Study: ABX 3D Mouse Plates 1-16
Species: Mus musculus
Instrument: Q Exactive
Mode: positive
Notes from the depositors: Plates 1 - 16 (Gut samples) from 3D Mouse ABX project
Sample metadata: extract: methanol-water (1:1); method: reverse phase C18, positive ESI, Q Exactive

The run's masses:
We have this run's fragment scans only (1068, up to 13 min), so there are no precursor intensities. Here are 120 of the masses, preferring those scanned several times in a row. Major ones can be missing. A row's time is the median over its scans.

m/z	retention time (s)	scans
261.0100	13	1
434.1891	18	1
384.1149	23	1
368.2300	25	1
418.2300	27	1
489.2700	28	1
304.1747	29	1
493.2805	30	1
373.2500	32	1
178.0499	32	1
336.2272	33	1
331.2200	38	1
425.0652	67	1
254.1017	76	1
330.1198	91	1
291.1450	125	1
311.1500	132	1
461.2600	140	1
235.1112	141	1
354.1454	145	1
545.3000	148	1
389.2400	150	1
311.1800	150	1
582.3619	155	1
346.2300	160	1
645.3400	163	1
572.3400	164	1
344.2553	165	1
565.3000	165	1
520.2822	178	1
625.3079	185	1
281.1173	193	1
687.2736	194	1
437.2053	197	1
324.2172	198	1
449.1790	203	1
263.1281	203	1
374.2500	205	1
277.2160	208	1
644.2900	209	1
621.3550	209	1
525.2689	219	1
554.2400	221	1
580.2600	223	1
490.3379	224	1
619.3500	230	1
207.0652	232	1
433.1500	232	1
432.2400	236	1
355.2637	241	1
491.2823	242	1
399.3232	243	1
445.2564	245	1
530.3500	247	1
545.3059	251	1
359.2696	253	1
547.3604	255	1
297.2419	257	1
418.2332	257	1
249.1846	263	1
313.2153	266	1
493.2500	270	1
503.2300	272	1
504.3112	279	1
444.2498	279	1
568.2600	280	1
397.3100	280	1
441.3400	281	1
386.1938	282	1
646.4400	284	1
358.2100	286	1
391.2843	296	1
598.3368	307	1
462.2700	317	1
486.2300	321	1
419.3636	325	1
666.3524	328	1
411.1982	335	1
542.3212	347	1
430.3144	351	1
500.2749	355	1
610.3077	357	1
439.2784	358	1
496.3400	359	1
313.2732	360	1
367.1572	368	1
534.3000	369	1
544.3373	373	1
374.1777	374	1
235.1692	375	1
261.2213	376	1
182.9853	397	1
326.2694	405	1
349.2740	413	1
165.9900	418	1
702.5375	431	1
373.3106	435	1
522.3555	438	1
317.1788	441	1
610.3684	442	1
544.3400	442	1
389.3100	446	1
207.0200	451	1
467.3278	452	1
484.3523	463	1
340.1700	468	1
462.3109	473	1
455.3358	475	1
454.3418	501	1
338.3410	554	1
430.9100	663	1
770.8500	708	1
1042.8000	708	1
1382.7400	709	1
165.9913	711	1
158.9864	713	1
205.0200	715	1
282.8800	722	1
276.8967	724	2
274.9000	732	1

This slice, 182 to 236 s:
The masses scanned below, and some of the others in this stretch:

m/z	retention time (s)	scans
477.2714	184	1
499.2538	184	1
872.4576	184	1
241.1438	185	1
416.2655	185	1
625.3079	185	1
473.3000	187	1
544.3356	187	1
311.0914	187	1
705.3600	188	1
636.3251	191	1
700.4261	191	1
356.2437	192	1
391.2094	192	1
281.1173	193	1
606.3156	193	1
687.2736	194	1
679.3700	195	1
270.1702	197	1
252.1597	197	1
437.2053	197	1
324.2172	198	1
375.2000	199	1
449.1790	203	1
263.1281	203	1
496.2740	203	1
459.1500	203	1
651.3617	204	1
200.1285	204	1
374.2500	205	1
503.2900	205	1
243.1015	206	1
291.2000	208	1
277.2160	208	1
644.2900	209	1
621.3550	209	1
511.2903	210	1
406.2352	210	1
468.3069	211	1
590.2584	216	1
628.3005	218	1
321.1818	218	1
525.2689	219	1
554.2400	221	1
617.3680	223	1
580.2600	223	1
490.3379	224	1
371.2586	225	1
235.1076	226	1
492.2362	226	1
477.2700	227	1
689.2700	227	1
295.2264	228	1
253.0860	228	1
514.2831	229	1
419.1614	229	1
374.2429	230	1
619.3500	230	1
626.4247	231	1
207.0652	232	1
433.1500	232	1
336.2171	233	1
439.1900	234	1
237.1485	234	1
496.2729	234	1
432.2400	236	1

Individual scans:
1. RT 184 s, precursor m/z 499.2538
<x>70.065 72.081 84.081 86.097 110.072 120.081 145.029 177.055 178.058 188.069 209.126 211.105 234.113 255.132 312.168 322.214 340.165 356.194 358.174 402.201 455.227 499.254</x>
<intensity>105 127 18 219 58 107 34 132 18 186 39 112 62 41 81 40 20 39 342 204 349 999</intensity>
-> Ion C24H36N4NaO6+, likely [M+Na]+ of C24H36N4O6; structure open. (p = 0.95).
Chance of each structure for C24H36N4O6 [M+Na]+: CCC(C)C(N)C(=O)NC(C(=O)NC(Cc1ccccc1)C(=O)N1CCCC1C(=O)O)C(C)O (in silico), p=0.10; CCC(C)C(NC(=O)C(N)C(C)O)C(=O)NC(Cc1ccccc1)C(=O)N1CCCC1C(=O)O (in silico), p=0.04; something else, p=0.86

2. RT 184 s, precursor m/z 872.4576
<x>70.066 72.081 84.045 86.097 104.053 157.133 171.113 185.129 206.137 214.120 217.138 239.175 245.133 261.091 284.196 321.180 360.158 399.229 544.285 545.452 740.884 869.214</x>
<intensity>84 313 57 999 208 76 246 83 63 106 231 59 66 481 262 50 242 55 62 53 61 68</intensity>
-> By mass alone: 86.097 C5H12N+, 84.045 C4H6NO+, 72.081 C4H10N+, 70.066 C4H8N+. No confident formula. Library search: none.

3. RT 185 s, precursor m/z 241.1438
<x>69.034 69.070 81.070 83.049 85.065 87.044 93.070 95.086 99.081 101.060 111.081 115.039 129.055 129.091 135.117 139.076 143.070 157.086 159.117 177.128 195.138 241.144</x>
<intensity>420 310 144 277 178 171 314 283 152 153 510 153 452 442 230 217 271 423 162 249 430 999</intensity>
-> Ion C13H21O4+, likely [M+H]+ of C13H20O4; structure open. (p = 0.90)

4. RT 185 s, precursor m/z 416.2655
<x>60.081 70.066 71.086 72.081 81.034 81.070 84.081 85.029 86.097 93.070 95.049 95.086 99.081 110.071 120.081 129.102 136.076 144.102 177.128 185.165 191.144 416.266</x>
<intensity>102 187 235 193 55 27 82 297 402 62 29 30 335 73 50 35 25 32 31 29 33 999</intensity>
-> A weak lead: CAR 14:2;O3, C21H37NO7, [M+H]+. (p = 0.57)

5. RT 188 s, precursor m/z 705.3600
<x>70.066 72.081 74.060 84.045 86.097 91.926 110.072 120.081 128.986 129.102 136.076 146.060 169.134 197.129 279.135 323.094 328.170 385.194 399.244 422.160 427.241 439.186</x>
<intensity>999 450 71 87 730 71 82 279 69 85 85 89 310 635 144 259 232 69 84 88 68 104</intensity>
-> By mass alone: 169.134 C9H17N2O+, 120.081 C8H10N+, 86.097 C5H12N+, 72.081 C4H10N+, 70.066 C4H8N+. No confident formula. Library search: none.

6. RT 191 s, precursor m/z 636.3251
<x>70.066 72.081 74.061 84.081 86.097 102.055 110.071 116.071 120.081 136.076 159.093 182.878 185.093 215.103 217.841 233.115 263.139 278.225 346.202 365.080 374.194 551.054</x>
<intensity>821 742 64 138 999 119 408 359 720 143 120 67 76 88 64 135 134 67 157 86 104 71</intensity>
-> By mass alone: 120.081 C8H10N+, 110.071 C5H8N3+, 86.097 C5H12N+, 72.081 C4H10N+, 70.066 C4H8N+. No confident formula. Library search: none.

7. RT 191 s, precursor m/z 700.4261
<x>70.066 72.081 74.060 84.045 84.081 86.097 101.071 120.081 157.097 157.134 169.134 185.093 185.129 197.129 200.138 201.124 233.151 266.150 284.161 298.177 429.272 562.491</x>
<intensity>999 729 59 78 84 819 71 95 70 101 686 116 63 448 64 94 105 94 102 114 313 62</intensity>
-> Ion C32H58N7O10+, likely [M+H]+ of C32H57N7O10; structure open. (p = 0.98)

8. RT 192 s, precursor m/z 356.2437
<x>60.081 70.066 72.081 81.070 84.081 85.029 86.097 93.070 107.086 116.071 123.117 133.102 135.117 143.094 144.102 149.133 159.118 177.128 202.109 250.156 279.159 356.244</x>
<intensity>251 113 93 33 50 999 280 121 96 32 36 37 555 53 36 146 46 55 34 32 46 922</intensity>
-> Lipid: CAR 12:2;O (C19H33NO5, [M+H]+).

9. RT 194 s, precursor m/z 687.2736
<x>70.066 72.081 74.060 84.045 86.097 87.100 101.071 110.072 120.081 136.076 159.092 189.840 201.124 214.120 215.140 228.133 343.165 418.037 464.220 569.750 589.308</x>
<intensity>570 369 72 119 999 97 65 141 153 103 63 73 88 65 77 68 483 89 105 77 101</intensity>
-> By mass alone: 120.081 C8H10N+, 86.097 C5H12N+, 84.045 C4H6NO+, 72.081 C4H10N+, 70.066 C4H8N+. No confident formula. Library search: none.

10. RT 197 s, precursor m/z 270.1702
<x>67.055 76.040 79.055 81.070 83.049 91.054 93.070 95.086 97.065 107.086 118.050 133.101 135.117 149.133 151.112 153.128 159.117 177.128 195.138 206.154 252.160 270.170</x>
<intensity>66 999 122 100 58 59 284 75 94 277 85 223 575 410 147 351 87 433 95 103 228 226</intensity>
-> Ion C14H24NO4+, likely [M+H]+ of C14H23NO4; structure open. (p = 0.71). Class: Carboxylic acids and derivatives.
Chance of each structure for C14H23NO4 [M+H]+: CCCCCC1C(=O)CCC1CC(=O)NCC(=O)O (in silico), p=0.12; something else, p=0.88

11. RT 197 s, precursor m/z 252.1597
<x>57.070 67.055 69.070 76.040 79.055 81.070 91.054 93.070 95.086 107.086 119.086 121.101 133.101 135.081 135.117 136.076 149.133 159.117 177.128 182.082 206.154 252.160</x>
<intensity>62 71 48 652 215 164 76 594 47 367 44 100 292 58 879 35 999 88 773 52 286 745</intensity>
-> Elutes with scan 10, and together they fit one molecule, C14H23NO4, as [M+H]+ there and [M+H-H2O]+ here. That would make the ion C14H22NO3+.

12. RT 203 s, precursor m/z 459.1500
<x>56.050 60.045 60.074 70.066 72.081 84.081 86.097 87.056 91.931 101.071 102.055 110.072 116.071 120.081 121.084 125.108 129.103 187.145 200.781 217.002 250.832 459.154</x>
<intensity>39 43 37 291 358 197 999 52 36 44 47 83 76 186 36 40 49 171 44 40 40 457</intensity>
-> By mass alone: 120.081 C8H10N+, 86.097 C5H12N+, 84.081 C5H10N+, 72.081 C4H10N+, 70.066 C4H8N+. No confident formula. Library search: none.

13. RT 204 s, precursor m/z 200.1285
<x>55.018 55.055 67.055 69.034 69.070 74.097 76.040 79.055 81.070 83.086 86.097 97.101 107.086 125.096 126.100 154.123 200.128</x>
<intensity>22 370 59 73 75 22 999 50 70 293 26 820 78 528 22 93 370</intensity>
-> Level 3: related to the [M+H-H2O]+ ion of 3-hydroxynonanoyl glycine, CCCCCCC(O)CC(=O)NCC(=O)O, with -CH2 (-14.0157 Da). That gives C10H18NO3+. Treat the relationship as a lead only.

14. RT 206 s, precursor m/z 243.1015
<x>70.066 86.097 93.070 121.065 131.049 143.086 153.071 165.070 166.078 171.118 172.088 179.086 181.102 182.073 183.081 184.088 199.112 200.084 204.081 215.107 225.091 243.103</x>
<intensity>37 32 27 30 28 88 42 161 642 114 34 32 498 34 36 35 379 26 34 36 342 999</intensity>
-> Ion formula C15H15O3+; adduct and structure open. (p = 1.00) Class: Benzene and substituted derivatives.

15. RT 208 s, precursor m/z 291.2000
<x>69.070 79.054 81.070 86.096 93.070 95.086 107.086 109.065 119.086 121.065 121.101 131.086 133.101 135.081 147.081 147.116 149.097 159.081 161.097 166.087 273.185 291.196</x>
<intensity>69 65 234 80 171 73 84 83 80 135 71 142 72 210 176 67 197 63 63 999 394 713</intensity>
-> By mass alone: 86.096 C5H12N+, 81.070 C6H9+, 79.054 C6H7+, 69.070 C5H9+. No confident formula. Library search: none.

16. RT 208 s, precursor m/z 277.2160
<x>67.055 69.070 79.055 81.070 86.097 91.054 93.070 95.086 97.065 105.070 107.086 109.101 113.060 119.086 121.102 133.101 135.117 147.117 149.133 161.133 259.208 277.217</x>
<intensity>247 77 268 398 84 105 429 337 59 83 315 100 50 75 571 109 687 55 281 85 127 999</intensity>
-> Lipid FA 18:3;O (C18H30O3, [M+H-H2O]+), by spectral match. Belongs to fatty acid.

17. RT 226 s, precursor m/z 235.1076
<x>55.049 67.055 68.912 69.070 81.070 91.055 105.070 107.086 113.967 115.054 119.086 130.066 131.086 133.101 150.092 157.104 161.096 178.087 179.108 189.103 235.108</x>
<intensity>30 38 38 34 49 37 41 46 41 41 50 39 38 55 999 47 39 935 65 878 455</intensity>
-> Ion C12H15N2O3+, likely [M+H]+ of C12H14N2O3; structure open. (p = 0.96). Class: Carboxylic acids and derivatives.
Chance of each structure for C12H14N2O3 [M+H]+: C=CCCc1ccc(C(=O)NCC(=O)O)nc1 (in silico), p=0.15; something else, p=0.85

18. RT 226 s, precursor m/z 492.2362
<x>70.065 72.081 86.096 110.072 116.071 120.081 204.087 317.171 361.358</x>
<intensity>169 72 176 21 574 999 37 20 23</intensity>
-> Ion formula C24H34N3O8+; adduct and structure open. (p = 0.99) Class: Carboxylic acids and derivatives.

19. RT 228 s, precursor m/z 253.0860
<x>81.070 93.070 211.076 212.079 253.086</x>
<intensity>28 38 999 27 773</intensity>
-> Precursor loses C2H2O to 211.076. Ion C16H13O3+, likely [M+H]+ of C16H12O3; structure open. (p = 0.82)

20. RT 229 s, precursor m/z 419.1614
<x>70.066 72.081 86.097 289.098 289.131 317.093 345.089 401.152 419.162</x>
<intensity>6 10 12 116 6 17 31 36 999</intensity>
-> Ion C19H28N2NaO5S+, likely [M+Na]+ of C19H28N2O5S; structure open. (p = 0.96).
Chance of each structure for C19H28N2O5S [M+Na]+: CC(C)(CO)C(O)C(=O)NCCC(=O)NCCSC(=O)Cc1ccccc1 (in silico), p=0.21; something else, p=0.79

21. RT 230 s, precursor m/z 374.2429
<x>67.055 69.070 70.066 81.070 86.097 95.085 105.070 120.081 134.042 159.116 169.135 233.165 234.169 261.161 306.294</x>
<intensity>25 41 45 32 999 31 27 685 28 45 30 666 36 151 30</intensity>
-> Ion formula C21H32N3O3+; adduct and structure open. (p = 0.93)

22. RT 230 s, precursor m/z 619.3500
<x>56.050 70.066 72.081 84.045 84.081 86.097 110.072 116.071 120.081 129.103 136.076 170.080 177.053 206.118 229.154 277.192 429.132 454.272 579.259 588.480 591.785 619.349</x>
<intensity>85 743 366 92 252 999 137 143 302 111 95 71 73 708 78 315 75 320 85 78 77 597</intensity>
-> By mass alone: 120.081 C8H10N+, 86.097 C5H12N+, 84.081 C5H10N+, 72.081 C4H10N+, 70.066 C4H8N+. No confident formula. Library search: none.

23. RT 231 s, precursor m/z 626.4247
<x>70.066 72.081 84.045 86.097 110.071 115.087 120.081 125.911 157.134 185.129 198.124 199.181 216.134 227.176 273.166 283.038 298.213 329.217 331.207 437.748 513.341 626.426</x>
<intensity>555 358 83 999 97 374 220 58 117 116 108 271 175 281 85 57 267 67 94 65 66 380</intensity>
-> Ion C30H56N7O7+, likely [M+H]+ of C30H55N7O7; structure open. (p = 0.96) Class: Carboxylic acids and derivatives.

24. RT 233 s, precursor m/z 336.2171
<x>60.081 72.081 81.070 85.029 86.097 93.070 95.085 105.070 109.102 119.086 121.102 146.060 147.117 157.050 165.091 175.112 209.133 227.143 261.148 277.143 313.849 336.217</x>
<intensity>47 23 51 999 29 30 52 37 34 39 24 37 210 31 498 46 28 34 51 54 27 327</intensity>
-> Ion formula C19H30NO4+; adduct and structure open. (p = 1.00) Class: Fatty Acyls.

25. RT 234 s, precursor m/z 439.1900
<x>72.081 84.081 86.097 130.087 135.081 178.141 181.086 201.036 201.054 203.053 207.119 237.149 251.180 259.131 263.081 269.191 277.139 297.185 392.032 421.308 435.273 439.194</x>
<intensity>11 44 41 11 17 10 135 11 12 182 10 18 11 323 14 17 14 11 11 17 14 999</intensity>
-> By mass alone: 135.081 C9H11O+, 86.097 C5H12N+, 84.081 C5H10N+. No confident formula. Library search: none.

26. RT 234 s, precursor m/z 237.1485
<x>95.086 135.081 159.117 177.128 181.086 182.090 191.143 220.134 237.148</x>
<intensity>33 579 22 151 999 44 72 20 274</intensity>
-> Ion formula C14H21O3+; adduct and structure open. (p = 1.00)

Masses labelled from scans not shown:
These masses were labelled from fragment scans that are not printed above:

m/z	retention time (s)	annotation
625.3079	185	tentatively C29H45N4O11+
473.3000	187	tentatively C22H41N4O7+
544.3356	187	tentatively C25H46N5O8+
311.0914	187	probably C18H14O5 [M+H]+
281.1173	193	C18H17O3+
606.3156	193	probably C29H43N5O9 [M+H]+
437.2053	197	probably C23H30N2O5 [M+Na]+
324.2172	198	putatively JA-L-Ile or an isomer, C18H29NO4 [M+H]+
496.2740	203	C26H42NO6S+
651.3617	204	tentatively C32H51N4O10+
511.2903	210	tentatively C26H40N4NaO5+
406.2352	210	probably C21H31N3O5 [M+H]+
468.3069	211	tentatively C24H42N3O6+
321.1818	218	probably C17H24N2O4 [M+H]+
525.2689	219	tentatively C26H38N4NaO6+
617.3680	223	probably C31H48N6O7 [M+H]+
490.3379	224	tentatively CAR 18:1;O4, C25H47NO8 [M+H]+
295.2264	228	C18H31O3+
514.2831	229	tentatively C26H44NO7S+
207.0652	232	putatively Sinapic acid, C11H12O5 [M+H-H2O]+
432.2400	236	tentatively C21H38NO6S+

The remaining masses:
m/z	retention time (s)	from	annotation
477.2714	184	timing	probably [M+H]+ of the molecule that gives 499.2538 (C24H36N4O6)
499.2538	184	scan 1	probably C24H36N4O6 [M+Na]+
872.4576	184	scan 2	unknown
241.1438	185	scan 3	probably C13H20O4 [M+H]+
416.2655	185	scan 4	tentatively CAR 14:2;O3, C21H37NO7 [M+H]+
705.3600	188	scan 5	unknown
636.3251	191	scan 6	unknown
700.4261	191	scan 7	probably C32H57N7O10 [M+H]+
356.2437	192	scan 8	CAR 12:2;O, C19H33NO5 [M+H]+
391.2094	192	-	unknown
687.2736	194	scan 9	unknown
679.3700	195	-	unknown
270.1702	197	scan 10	probably C14H23NO4 [M+H]+
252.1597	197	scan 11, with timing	probably [M+H-H2O]+ of the molecule that gives 270.1702 (C14H23NO4)
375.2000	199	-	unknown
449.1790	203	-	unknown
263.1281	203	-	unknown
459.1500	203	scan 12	unknown
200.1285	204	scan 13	C10H18NO3+
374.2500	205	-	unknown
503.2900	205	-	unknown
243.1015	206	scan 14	C15H15O3+
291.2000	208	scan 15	unknown
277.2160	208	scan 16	putatively FA 18:3;O, C18H30O3 [M+H-H2O]+
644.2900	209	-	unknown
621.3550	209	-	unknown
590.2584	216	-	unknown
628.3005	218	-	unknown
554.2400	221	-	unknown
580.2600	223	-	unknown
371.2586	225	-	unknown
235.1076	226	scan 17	probably C12H14N2O3 [M+H]+
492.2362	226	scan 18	C24H34N3O8+
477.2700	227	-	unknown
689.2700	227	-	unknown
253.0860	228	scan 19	probably C16H12O3 [M+H]+
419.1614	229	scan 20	probably C19H28N2O5S [M+Na]+
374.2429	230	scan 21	C21H32N3O3+
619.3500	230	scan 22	unknown
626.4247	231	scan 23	probably C30H55N7O7 [M+H]+
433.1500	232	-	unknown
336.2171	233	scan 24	C19H30NO4+
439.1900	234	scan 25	unknown
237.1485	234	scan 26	C14H21O3+
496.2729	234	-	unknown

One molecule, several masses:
- At 184 s, 2 masses probably come from one molecule, C24H36N4O6: 499.2538 [M+Na]+ and 477.2714 [M+H]+.
- At 197 s, 2 masses probably come from one molecule, C14H23NO4: 270.1702 [M+H]+ and 252.1597 [M+H-H2O]+.